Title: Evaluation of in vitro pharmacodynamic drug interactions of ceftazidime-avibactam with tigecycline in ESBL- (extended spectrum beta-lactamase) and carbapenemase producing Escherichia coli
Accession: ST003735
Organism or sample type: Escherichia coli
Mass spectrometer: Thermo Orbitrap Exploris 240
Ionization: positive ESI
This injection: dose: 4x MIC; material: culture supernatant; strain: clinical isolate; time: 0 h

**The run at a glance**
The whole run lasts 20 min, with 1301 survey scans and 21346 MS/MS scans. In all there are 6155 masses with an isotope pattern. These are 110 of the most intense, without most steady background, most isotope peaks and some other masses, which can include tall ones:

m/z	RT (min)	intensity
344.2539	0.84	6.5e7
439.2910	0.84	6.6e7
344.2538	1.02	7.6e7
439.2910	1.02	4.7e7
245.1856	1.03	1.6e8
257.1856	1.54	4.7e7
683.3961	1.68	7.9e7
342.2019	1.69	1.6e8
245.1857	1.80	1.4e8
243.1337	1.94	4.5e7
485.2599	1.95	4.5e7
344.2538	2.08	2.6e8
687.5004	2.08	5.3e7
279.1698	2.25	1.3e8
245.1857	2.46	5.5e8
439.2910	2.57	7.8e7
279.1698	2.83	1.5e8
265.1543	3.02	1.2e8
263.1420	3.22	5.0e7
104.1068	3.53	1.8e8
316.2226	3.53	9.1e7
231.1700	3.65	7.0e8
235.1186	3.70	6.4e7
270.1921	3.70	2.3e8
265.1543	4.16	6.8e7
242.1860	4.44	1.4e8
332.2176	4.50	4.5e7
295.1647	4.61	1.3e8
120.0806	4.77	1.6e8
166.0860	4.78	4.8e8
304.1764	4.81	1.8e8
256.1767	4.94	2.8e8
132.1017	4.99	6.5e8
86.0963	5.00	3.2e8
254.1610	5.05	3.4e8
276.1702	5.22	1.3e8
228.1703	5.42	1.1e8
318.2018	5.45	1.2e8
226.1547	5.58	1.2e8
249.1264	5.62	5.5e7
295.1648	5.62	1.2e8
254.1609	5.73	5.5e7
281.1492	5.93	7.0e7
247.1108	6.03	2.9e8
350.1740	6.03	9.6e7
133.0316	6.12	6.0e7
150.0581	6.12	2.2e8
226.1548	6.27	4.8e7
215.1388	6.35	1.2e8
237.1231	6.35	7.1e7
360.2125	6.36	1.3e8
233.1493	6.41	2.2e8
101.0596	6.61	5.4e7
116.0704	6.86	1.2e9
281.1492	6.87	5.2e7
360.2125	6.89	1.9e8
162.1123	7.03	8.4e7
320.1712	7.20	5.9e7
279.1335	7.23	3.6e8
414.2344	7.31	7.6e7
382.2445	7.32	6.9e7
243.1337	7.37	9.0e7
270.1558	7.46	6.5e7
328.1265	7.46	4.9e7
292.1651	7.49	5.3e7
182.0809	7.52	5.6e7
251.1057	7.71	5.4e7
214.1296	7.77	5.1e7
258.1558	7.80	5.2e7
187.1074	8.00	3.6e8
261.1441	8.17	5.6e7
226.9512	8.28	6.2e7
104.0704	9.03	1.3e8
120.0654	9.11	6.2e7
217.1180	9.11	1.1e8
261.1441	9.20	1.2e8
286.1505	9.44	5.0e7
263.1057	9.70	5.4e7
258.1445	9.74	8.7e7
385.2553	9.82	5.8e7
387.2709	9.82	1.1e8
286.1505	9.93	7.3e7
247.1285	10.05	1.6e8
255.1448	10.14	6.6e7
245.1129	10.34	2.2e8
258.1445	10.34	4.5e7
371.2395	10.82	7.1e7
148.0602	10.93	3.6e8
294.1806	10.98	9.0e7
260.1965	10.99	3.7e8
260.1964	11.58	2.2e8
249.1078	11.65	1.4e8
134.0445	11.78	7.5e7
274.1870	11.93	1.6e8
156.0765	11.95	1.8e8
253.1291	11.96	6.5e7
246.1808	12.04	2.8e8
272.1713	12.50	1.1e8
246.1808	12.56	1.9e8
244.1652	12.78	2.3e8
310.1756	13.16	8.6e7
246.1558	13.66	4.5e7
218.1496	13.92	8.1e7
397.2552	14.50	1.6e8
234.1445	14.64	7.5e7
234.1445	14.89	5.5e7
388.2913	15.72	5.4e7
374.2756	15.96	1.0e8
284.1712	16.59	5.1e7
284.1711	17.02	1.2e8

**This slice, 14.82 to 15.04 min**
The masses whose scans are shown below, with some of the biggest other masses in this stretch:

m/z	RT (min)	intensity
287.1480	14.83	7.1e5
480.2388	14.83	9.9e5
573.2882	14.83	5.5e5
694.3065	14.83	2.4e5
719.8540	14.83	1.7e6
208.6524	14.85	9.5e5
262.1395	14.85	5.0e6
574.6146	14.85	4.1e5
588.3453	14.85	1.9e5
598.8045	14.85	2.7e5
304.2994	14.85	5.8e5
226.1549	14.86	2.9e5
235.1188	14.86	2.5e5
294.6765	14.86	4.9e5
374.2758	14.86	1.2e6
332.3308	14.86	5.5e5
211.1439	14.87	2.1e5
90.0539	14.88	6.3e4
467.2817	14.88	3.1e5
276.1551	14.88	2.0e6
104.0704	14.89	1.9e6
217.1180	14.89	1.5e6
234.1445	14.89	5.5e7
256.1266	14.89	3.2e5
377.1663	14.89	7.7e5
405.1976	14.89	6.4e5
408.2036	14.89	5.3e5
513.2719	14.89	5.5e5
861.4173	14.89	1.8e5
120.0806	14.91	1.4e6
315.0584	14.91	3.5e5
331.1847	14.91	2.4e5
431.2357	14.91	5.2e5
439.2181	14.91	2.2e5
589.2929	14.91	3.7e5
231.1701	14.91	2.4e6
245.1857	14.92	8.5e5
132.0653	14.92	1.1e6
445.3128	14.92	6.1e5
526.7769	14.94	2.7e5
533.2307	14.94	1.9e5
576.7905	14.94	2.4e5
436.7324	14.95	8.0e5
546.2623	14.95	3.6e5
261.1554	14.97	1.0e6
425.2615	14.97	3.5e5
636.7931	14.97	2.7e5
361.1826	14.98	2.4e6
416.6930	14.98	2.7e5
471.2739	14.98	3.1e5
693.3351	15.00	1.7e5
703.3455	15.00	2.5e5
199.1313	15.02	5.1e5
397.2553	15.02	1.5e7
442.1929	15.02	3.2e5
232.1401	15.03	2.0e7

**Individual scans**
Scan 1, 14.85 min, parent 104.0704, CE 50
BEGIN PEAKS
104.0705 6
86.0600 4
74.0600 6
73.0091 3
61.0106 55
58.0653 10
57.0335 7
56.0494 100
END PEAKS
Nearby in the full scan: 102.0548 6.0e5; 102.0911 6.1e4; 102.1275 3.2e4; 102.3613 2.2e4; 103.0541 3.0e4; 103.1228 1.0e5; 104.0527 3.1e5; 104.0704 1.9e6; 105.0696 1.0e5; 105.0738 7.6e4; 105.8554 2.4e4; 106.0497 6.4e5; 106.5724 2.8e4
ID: C4H10NO2+; most likely C4H9NO2 as [M+H]+. No structure assigned. Estimated probability 0.86.
Structure candidates for C4H9NO2 [M+H]+, most likely first: (3-aminooxetan-3-yl)methanol, NC1(CO)COC1 11% | other 89%
Annotated peaks: 104.0705: precursor | 74.0600: C3H8NO+ (loss of CH2O) | 58.0653: C3H8N+ (loss of CH2O2) | 57.0335: C3H5O+ (loss of CH5NO) | 56.0494: C3H6N+ (loss of CH4O2)

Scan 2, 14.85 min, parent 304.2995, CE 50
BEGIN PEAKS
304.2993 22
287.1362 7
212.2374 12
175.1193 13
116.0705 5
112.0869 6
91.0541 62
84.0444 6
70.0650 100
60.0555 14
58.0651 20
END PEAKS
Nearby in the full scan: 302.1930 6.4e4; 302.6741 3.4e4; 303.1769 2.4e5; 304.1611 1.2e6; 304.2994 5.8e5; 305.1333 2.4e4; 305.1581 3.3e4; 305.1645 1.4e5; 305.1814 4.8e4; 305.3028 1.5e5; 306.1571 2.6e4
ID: Tentatively Benzododecinium, CCCCCCCCCCCC[N+](C)(C)Cc1ccccc1 or a related isomer (C21H38N, [M]+). This spectrum alone may not be enough to confirm it. Estimated probability 0.50. The spectrum may be mixed.
Annotated peaks: 304.2993: precursor | 212.2374: C14H30N+ (loss of C7H8) | 91.0541: C7H7+ | 70.0650: C4H8N+ | 58.0651: C3H8N+

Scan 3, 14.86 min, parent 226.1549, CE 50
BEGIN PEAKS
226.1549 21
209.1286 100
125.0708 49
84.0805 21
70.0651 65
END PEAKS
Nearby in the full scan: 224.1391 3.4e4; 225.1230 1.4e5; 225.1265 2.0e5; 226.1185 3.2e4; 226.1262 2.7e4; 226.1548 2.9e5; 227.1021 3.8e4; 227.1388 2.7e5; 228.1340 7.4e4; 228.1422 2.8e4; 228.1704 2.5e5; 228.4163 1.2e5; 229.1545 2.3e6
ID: C11H20N3O2+; most likely C11H19N3O2 as [M+H]+. No structure assigned. Estimated probability 0.82. Likely class: Carboxylic acids and derivatives.
Annotated peaks: 226.1549: precursor | 209.1286: C11H17N2O2+ (loss of NH3) | 125.0708: C6H9N2O+ (loss of C5H11NO) | 84.0805: C5H10N+ (loss of C6H10N2O2) | 70.0651: C4H8N+ (loss of C7H12N2O2)

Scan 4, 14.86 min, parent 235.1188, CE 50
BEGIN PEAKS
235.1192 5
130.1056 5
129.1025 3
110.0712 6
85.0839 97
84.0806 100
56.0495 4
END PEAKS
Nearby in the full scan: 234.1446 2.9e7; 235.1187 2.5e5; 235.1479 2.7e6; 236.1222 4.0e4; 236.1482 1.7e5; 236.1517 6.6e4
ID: [M+H]+ of C11H14N4O2, probably Cyclo(his-pro), O=C1C(Cc2cnc[nH]2)N=C(O)C2CCCN12. Estimated probability 0.82. Likely class: Carboxylic acids and derivatives. A better scan would help confirm this. The spectrum may be mixed.
Structure candidates for C11H14N4O2 [M+H]+, most likely first: Cyclo(his-pro), O=C1C(Cc2cnc[nH]2)N=C(O)C2CCCN12 82% | other 18%
Annotated peaks: 235.1192: precursor | 110.0712: C5H8N3+ histidine immonium | 84.0806: C5H10N+ (loss of C6H5N3O2) | 56.0495: C3H6N+ (loss of C8H9N3O2)

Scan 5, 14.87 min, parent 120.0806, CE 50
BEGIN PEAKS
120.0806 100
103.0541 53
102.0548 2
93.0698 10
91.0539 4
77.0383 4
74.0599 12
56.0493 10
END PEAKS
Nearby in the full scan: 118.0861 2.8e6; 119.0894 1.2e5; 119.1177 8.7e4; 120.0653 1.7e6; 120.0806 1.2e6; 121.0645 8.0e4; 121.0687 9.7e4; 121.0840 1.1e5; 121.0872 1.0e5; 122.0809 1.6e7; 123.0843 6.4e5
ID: Composition C8H10N+; not identified further. May be an in-source fragment. Estimated probability 1.00.
Annotated peaks: 120.0806: precursor | 103.0541: C8H7+ (loss of NH3) | 93.0698: C7H9+ (loss of HCN) | 91.0539: C7H7+ (loss of CH3N) | 77.0383: C6H5+ (loss of C2H5N) | 56.0493: C3H6N+ (loss of C5H4)

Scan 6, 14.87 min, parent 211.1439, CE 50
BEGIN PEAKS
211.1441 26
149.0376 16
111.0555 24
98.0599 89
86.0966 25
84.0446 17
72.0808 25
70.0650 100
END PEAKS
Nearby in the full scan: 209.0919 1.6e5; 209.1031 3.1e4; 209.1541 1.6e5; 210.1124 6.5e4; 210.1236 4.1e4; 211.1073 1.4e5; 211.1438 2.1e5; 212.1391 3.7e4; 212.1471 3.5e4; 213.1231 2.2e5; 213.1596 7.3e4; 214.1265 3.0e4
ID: Composition C11H19N2O2+; not identified further. Estimated probability 1.00. Likely class: Carboxylic acids and derivatives.
Annotated peaks: 211.1441: precursor | 111.0555: C5H7N2O+ (loss of C6H12O) | 98.0599: C5H8NO+ (loss of C6H11NO) | 86.0966: C5H12N+ (loss of C6H7NO2) | 84.0446: C4H6NO+ (loss of C7H13NO) | 72.0808: C4H10N+ (loss of C7H9NO2) | 70.0650: C4H8N+ (loss of C7H11NO2)

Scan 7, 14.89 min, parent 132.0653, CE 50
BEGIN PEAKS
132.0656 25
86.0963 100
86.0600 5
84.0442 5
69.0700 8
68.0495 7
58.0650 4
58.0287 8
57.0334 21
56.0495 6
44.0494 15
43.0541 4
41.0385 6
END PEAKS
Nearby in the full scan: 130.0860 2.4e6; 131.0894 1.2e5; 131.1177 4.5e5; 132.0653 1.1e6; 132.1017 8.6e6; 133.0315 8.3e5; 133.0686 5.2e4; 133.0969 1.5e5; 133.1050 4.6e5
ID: Composition C5H10NO3+; not identified further. Much of the strong signal is not assigned to this ion. The spectrum may be mixed.

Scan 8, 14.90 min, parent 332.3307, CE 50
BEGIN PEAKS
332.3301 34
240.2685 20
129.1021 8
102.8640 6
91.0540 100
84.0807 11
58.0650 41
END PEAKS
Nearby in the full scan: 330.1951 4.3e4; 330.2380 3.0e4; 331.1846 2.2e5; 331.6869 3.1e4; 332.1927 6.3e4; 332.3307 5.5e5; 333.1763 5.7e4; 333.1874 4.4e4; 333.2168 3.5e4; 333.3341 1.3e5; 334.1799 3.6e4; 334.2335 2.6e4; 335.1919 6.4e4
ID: Composition C23H42N+; not identified further. Estimated probability 1.00. Likely class: Benzene and substituted derivatives.
Annotated peaks: 332.3301: precursor | 240.2685: C16H34N+ (loss of C7H8) | 91.0540: C7H7+ | 84.0807: C5H10N+ | 58.0650: C3H8N+

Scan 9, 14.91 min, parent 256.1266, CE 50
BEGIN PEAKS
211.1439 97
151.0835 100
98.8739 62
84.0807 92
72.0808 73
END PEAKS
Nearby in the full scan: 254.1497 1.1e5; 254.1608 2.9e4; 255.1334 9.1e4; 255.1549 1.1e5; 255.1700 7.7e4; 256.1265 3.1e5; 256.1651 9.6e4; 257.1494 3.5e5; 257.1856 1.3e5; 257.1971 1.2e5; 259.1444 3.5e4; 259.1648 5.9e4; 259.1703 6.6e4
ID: C9H19N3NaO4+; most likely C9H19N3O4 as [M+Na]+. No structure assigned. Estimated probability 0.93. Likely class: Carboxylic acids and derivatives. This ion alone may not settle the call.
Annotated peaks: 151.0835: C6H12N2NaO+ (loss of C3H7NO3) | 84.0807: C5H10N+ (loss of C4H9N2NaO4) | 72.0808: C4H10N+ (loss of C5H9N2NaO4)

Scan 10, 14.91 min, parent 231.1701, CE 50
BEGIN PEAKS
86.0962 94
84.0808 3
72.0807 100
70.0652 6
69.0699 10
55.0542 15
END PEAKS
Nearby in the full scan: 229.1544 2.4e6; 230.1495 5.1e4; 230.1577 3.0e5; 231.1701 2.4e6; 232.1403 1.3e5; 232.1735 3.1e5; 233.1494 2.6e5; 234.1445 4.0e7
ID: Level 3: C11H22N2O3 | [M+H]+ | ValylIsoleucine or isomer | CCC(C)C(NC(=O)C(N)C(C)C)C(=O)O. Belongs to Carboxylic acids and derivatives.
Annotated peaks: 86.0962: C5H12N+ (loss of C6H11NO3) | 84.0808: C5H10N+ (loss of C6H13NO3) | 72.0807: C4H10N+ (loss of C7H13NO3) | 70.0652: C4H8N+ (loss of C7H15NO3) | 55.0542: C4H7+ (loss of C7H16N2O3)

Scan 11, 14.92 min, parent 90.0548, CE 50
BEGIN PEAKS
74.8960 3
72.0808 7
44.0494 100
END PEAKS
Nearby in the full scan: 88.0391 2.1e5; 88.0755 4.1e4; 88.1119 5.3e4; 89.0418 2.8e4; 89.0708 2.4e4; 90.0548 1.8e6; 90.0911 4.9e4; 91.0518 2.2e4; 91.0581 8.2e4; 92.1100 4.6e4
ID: Tentatively Alanine, CC(N)C(=O)O (C3H7NO2, [M+H]+). Estimated probability 0.51. Likely class: Carboxylic acids and derivatives.
Structure candidates for C3H7NO2 [M+H]+, most likely first: Alanine, CC(N)C(=O)O 51% | Sarcosine, CNCC(=O)O 13% | other 36%
Annotated peaks: 44.0494: C2H6N+ (loss of CH2O2)

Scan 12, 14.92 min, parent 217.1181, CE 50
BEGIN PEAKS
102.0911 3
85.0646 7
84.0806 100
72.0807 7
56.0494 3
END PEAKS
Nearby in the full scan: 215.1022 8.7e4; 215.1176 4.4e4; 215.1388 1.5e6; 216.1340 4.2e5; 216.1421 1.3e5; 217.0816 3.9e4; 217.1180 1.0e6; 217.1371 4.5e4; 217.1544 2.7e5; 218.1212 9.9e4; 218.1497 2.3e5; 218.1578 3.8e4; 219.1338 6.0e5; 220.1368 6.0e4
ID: C9H17N2O4+; most likely C9H16N2O4 as [M+H]+. No structure assigned. Estimated probability 0.94. Likely class: Carboxylic acids and derivatives.
Structure candidates for C9H16N2O4 [M+H]+, most likely first: 2,5-Bis(acetylamino)pentanoic acid, CC(=O)NCCCC(NC(C)=O)C(=O)O 5% | 6-acetamido-2-formamidohexanoic acid, CC(=O)NCCCCC(NC=O)C(=O)O 4% | 6-amino-2-(2-oxopropanoylamino)hexanoic acid, CC(=O)C(=O)NC(CCCCN)C(=O)O (in silico) 3% | 2-acetamido-6-formamidohexanoic acid, CC(=O)NC(CCCCNC=O)C(=O)O (in silico) 3% | other 85%
Annotated peaks: 85.0646: C5H9O+ (loss of C4H8N2O3) | 84.0806: C5H10N+ (loss of C4H7NO4) | 72.0807: C4H10N+ (loss of C5H7NO4)

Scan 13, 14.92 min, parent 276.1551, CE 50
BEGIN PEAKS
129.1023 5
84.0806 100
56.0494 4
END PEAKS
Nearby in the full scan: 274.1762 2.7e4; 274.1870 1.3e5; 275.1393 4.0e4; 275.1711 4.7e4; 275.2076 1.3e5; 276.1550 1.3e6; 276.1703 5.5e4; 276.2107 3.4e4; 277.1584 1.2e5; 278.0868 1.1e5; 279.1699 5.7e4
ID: Tentatively lysylglutamic acid, NCCCCC(N)C(=O)NC(CCC(=O)O)C(=O)O or a related isomer (C11H21N3O5, [M+H]+). Estimated probability 0.54. Likely class: Carboxylic acids and derivatives.
Annotated peaks: 129.1023: C6H13N2O+ (loss of C5H9NO4) | 84.0806: C5H10N+ (loss of C6H12N2O5)

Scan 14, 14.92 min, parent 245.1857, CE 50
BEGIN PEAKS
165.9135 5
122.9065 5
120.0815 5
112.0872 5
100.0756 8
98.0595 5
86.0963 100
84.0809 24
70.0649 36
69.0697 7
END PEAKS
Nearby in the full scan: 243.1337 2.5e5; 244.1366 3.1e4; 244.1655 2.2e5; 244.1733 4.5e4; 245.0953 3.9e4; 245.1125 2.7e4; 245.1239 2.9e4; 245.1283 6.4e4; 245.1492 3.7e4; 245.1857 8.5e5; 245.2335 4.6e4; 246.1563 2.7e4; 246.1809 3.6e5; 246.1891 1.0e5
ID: Tentatively H-Leu-Ile-OH, CCC(C)C(NC(=O)C(N)CC(C)C)C(=O)O or a related isomer (C12H24N2O3, [M+H]+). Estimated probability 0.55. Likely class: Carboxylic acids and derivatives.
Annotated peaks: 120.0815: C8H10N+ | 100.0756: C5H10NO+ (loss of C7H15NO2) | 98.0595: C5H8NO+ (loss of C7H17NO2) | 86.0963: C5H12N+ (loss of C7H13NO3) | 84.0809: C5H10N+ (loss of C7H15NO3) | 70.0649: C4H8N+ (loss of C8H17NO3) | 69.0697: C5H9+ (loss of C7H16N2O3)

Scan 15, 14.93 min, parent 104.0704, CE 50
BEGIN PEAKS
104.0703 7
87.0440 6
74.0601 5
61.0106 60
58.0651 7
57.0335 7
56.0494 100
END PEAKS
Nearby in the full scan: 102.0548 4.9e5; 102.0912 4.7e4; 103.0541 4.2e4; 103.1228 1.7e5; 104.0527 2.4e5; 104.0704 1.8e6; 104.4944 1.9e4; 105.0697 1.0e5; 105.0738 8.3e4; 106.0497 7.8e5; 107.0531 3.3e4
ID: C4H10NO2+; most likely C4H9NO2 as [M+H]+. No structure assigned. Estimated probability 0.86.
Structure candidates for C4H9NO2 [M+H]+, most likely first: (3-aminooxetan-3-yl)methanol, NC1(CO)COC1 11% | other 89%
Annotated peaks: 104.0703: precursor | 87.0440: C4H7O2+ (loss of NH3) | 74.0601: C3H8NO+ (loss of CH2O) | 58.0651: C3H8N+ (loss of CH2O2) | 57.0335: C3H5O+ (loss of CH5NO) | 56.0494: C3H6N+ (loss of CH4O2)

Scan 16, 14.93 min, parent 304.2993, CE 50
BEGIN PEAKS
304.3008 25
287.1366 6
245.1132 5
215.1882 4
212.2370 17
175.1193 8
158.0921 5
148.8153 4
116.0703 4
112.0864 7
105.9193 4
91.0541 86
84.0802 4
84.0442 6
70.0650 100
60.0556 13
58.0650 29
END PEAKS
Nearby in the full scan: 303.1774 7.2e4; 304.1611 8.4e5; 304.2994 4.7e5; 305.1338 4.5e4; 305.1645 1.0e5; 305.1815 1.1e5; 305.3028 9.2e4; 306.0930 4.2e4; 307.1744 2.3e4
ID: Tentatively Benzododecinium, CCCCCCCCCCCC[N+](C)(C)Cc1ccccc1 or a related isomer (C21H38N, [M]+). This spectrum alone may not be enough to confirm it. Estimated probability 0.50. The spectrum may be mixed.
Annotated peaks: 304.3008: precursor | 212.2370: C14H30N+ (loss of C7H8) | 91.0541: C7H7+ | 70.0650: C4H8N+ | 58.0650: C3H8N+

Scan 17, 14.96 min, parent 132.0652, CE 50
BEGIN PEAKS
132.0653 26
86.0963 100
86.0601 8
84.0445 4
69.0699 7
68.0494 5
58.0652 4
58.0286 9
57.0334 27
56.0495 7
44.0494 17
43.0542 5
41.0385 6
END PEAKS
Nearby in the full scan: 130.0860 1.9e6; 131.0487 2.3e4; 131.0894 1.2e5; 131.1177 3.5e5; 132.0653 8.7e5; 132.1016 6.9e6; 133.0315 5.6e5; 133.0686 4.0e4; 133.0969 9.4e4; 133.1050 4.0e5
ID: Composition C5H10NO3+; not identified further. Much of the strong signal is not assigned to this ion. The spectrum may be mixed.

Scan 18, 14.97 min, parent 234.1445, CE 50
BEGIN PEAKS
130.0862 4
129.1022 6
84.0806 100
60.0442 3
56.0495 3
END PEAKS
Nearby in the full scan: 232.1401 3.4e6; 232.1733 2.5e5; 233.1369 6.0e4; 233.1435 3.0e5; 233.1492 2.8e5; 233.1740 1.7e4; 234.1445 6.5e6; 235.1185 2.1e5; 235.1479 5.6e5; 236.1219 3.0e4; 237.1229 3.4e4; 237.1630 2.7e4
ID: Appears at about the same time as scan 9, and together they fit one molecule, C9H19N3O4, as [M+Na]+ there and [M+H]+ here. [M+H]+ of C9H19N3O4; probably Seryl-lysine, NCCCCC(NC(=O)C(N)CO)C(=O)O or a near isomer. Estimated probability 0.77. Likely class: Carboxylic acids and derivatives.
Annotated peaks: 129.1022: C6H13N2O+ (loss of C3H7NO3) | 84.0806: C5H10N+ (loss of C4H10N2O4)

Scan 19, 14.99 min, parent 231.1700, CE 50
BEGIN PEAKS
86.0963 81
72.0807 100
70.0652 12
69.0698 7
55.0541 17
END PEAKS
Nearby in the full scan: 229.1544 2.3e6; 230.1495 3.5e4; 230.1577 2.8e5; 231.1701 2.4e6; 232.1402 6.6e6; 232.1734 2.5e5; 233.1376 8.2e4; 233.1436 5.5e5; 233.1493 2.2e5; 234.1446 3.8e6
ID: [M+H]+ of C11H22N2O3; probably Valylleucine, CC(C)CC(NC(=O)C(N)C(C)C)C(=O)O or a near isomer. Estimated probability 0.83. Likely class: Carboxylic acids and derivatives.
Structure candidates for C11H22N2O3 [M+H]+, most likely first: Valylleucine, CC(C)CC(NC(=O)C(N)C(C)C)C(=O)O 29% | ValylIsoleucine, CCC(C)C(NC(=O)C(N)C(C)C)C(=O)O 4% | other 67%
Annotated peaks: 86.0963: C5H12N+ (loss of C6H11NO3) | 72.0807: C4H10N+ (loss of C7H13NO3) | 70.0652: C4H8N+ (loss of C7H15NO3) | 69.0698: C5H9+ (loss of C6H14N2O3) | 55.0541: C4H7+ (loss of C7H16N2O3)

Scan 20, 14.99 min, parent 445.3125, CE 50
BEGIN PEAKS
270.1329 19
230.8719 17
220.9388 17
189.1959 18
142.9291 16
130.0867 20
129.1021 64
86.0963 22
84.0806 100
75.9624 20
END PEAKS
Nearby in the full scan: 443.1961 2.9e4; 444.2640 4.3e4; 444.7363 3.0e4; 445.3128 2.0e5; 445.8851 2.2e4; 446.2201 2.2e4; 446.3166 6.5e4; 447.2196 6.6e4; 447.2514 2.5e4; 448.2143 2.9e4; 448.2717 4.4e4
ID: Tentative composition C20H41N6O5+. Estimated probability 0.54.
Annotated peaks: 270.1329: C13H20NO5+ (loss of C7H21N5) | 189.1959: C10H25N2O+ | 130.0867: C6H12NO2+ | 129.1021: C6H13N2O+ | 86.0963: C5H12N+ | 84.0806: C5H10N+

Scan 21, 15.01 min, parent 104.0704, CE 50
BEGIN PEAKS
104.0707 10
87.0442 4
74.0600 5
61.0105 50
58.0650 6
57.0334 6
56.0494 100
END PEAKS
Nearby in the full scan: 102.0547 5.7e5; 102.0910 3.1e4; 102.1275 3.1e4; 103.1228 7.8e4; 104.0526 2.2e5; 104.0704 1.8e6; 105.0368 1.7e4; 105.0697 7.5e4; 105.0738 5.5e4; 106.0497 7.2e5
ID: C4H10NO2+; most likely C4H9NO2 as [M+H]+. No structure assigned. Estimated probability 0.86.
Structure candidates for C4H9NO2 [M+H]+, most likely first: (3-aminooxetan-3-yl)methanol, NC1(CO)COC1 11% | other 89%
Annotated peaks: 104.0707: precursor | 74.0600: C3H8NO+ (loss of CH2O) | 58.0650: C3H8N+ (loss of CH2O2) | 57.0334: C3H5O+ (loss of CH5NO) | 56.0494: C3H6N+ (loss of CH4O2)

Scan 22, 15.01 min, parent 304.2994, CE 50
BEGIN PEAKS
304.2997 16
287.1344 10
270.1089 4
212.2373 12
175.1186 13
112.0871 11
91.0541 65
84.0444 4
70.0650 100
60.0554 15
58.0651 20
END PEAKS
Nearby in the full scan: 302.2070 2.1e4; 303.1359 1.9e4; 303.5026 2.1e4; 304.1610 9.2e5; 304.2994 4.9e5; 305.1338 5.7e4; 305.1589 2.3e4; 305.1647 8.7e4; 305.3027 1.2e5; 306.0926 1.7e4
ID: Tentatively Benzododecinium, CCCCCCCCCCCC[N+](C)(C)Cc1ccccc1 or a related isomer (C21H38N, [M]+). This spectrum alone may not be enough to confirm it. Estimated probability 0.50. The spectrum may be mixed.
Annotated peaks: 304.2997: precursor | 212.2373: C14H30N+ (loss of C7H8) | 91.0541: C7H7+ | 70.0650: C4H8N+ | 58.0651: C3H8N+

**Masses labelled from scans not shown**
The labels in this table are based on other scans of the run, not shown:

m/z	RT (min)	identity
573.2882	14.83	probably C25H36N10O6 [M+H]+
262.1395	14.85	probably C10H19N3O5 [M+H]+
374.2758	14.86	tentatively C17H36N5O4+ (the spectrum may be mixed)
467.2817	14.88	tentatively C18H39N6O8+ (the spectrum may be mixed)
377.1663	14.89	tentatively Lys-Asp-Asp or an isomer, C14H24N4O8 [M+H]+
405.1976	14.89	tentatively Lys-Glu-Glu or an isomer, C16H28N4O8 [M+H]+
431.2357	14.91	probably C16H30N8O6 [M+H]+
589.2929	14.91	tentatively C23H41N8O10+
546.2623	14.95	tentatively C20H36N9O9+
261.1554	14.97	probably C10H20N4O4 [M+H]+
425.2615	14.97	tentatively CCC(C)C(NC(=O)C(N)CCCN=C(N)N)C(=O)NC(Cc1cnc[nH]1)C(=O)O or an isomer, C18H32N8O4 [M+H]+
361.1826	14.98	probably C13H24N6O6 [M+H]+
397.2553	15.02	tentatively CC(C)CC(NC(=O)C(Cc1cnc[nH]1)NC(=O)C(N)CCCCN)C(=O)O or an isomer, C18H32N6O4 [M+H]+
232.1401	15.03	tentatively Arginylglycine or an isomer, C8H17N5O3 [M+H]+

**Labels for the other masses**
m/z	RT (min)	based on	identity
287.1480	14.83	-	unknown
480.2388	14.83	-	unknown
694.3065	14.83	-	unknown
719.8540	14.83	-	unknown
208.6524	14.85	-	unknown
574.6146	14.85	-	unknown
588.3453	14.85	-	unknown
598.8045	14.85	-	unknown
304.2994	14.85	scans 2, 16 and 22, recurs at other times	tentatively Benzododecinium or an isomer, C21H38N [M]+ (the spectrum may be mixed), usually a lab contaminant (perhaps background, or a peak's tail)
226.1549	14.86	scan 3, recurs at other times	probably C11H19N3O2 [M+H]+ (perhaps background, or a peak's tail)
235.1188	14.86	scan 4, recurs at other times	likely Cyclo(his-pro), C11H14N4O2 [M+H]+ (the spectrum may be mixed) (perhaps background, or a peak's tail)
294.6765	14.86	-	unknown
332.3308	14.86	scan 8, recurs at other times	C23H42N+ (perhaps background, or a peak's tail)
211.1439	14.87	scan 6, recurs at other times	C11H19N2O2+ (perhaps background, or a peak's tail)
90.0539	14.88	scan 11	tentatively Alanine, C3H7NO2 [M+H]+
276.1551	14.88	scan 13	tentatively lysylglutamic acid or an isomer, C11H21N3O5 [M+H]+
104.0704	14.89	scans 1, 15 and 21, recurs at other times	probably C4H9NO2 [M+H]+ (perhaps background, or a peak's tail)
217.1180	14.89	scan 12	probably C9H16N2O4 [M+H]+
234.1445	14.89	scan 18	likely Seryl-lysine or an isomer, C9H19N3O4 [M+H]+
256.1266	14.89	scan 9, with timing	probably [M+Na]+ of the molecule that gives 234.1445 (likely Seryl-lysine or an isomer)
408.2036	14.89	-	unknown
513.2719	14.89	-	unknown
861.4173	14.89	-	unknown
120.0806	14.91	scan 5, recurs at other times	C8H10N+ (perhaps background, or a peak's tail)
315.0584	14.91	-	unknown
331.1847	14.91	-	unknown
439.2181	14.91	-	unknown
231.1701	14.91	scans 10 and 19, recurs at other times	likely Valylleucine or an isomer, C11H22N2O3 [M+H]+ (perhaps background, or a peak's tail)
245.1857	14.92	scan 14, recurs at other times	tentatively H-Leu-Ile-OH or an isomer, C12H24N2O3 [M+H]+ (perhaps background, or a peak's tail)
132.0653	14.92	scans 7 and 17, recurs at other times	probably C5H10NO3+ (the spectrum may be mixed) (perhaps background, or a peak's tail)
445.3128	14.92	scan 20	tentatively C20H41N6O5+
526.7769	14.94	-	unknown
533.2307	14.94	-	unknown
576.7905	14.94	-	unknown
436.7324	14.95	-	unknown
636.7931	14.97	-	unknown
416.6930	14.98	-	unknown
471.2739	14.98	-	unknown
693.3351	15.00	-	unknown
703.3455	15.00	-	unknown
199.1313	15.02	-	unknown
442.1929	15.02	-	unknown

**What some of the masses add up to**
- At 14.89 min, 2 masses probably come from one molecule, likely Seryl-lysine or an isomer (C9H19N3O4): 234.1445 [M+H]+ and 256.1266 [M+Na]+.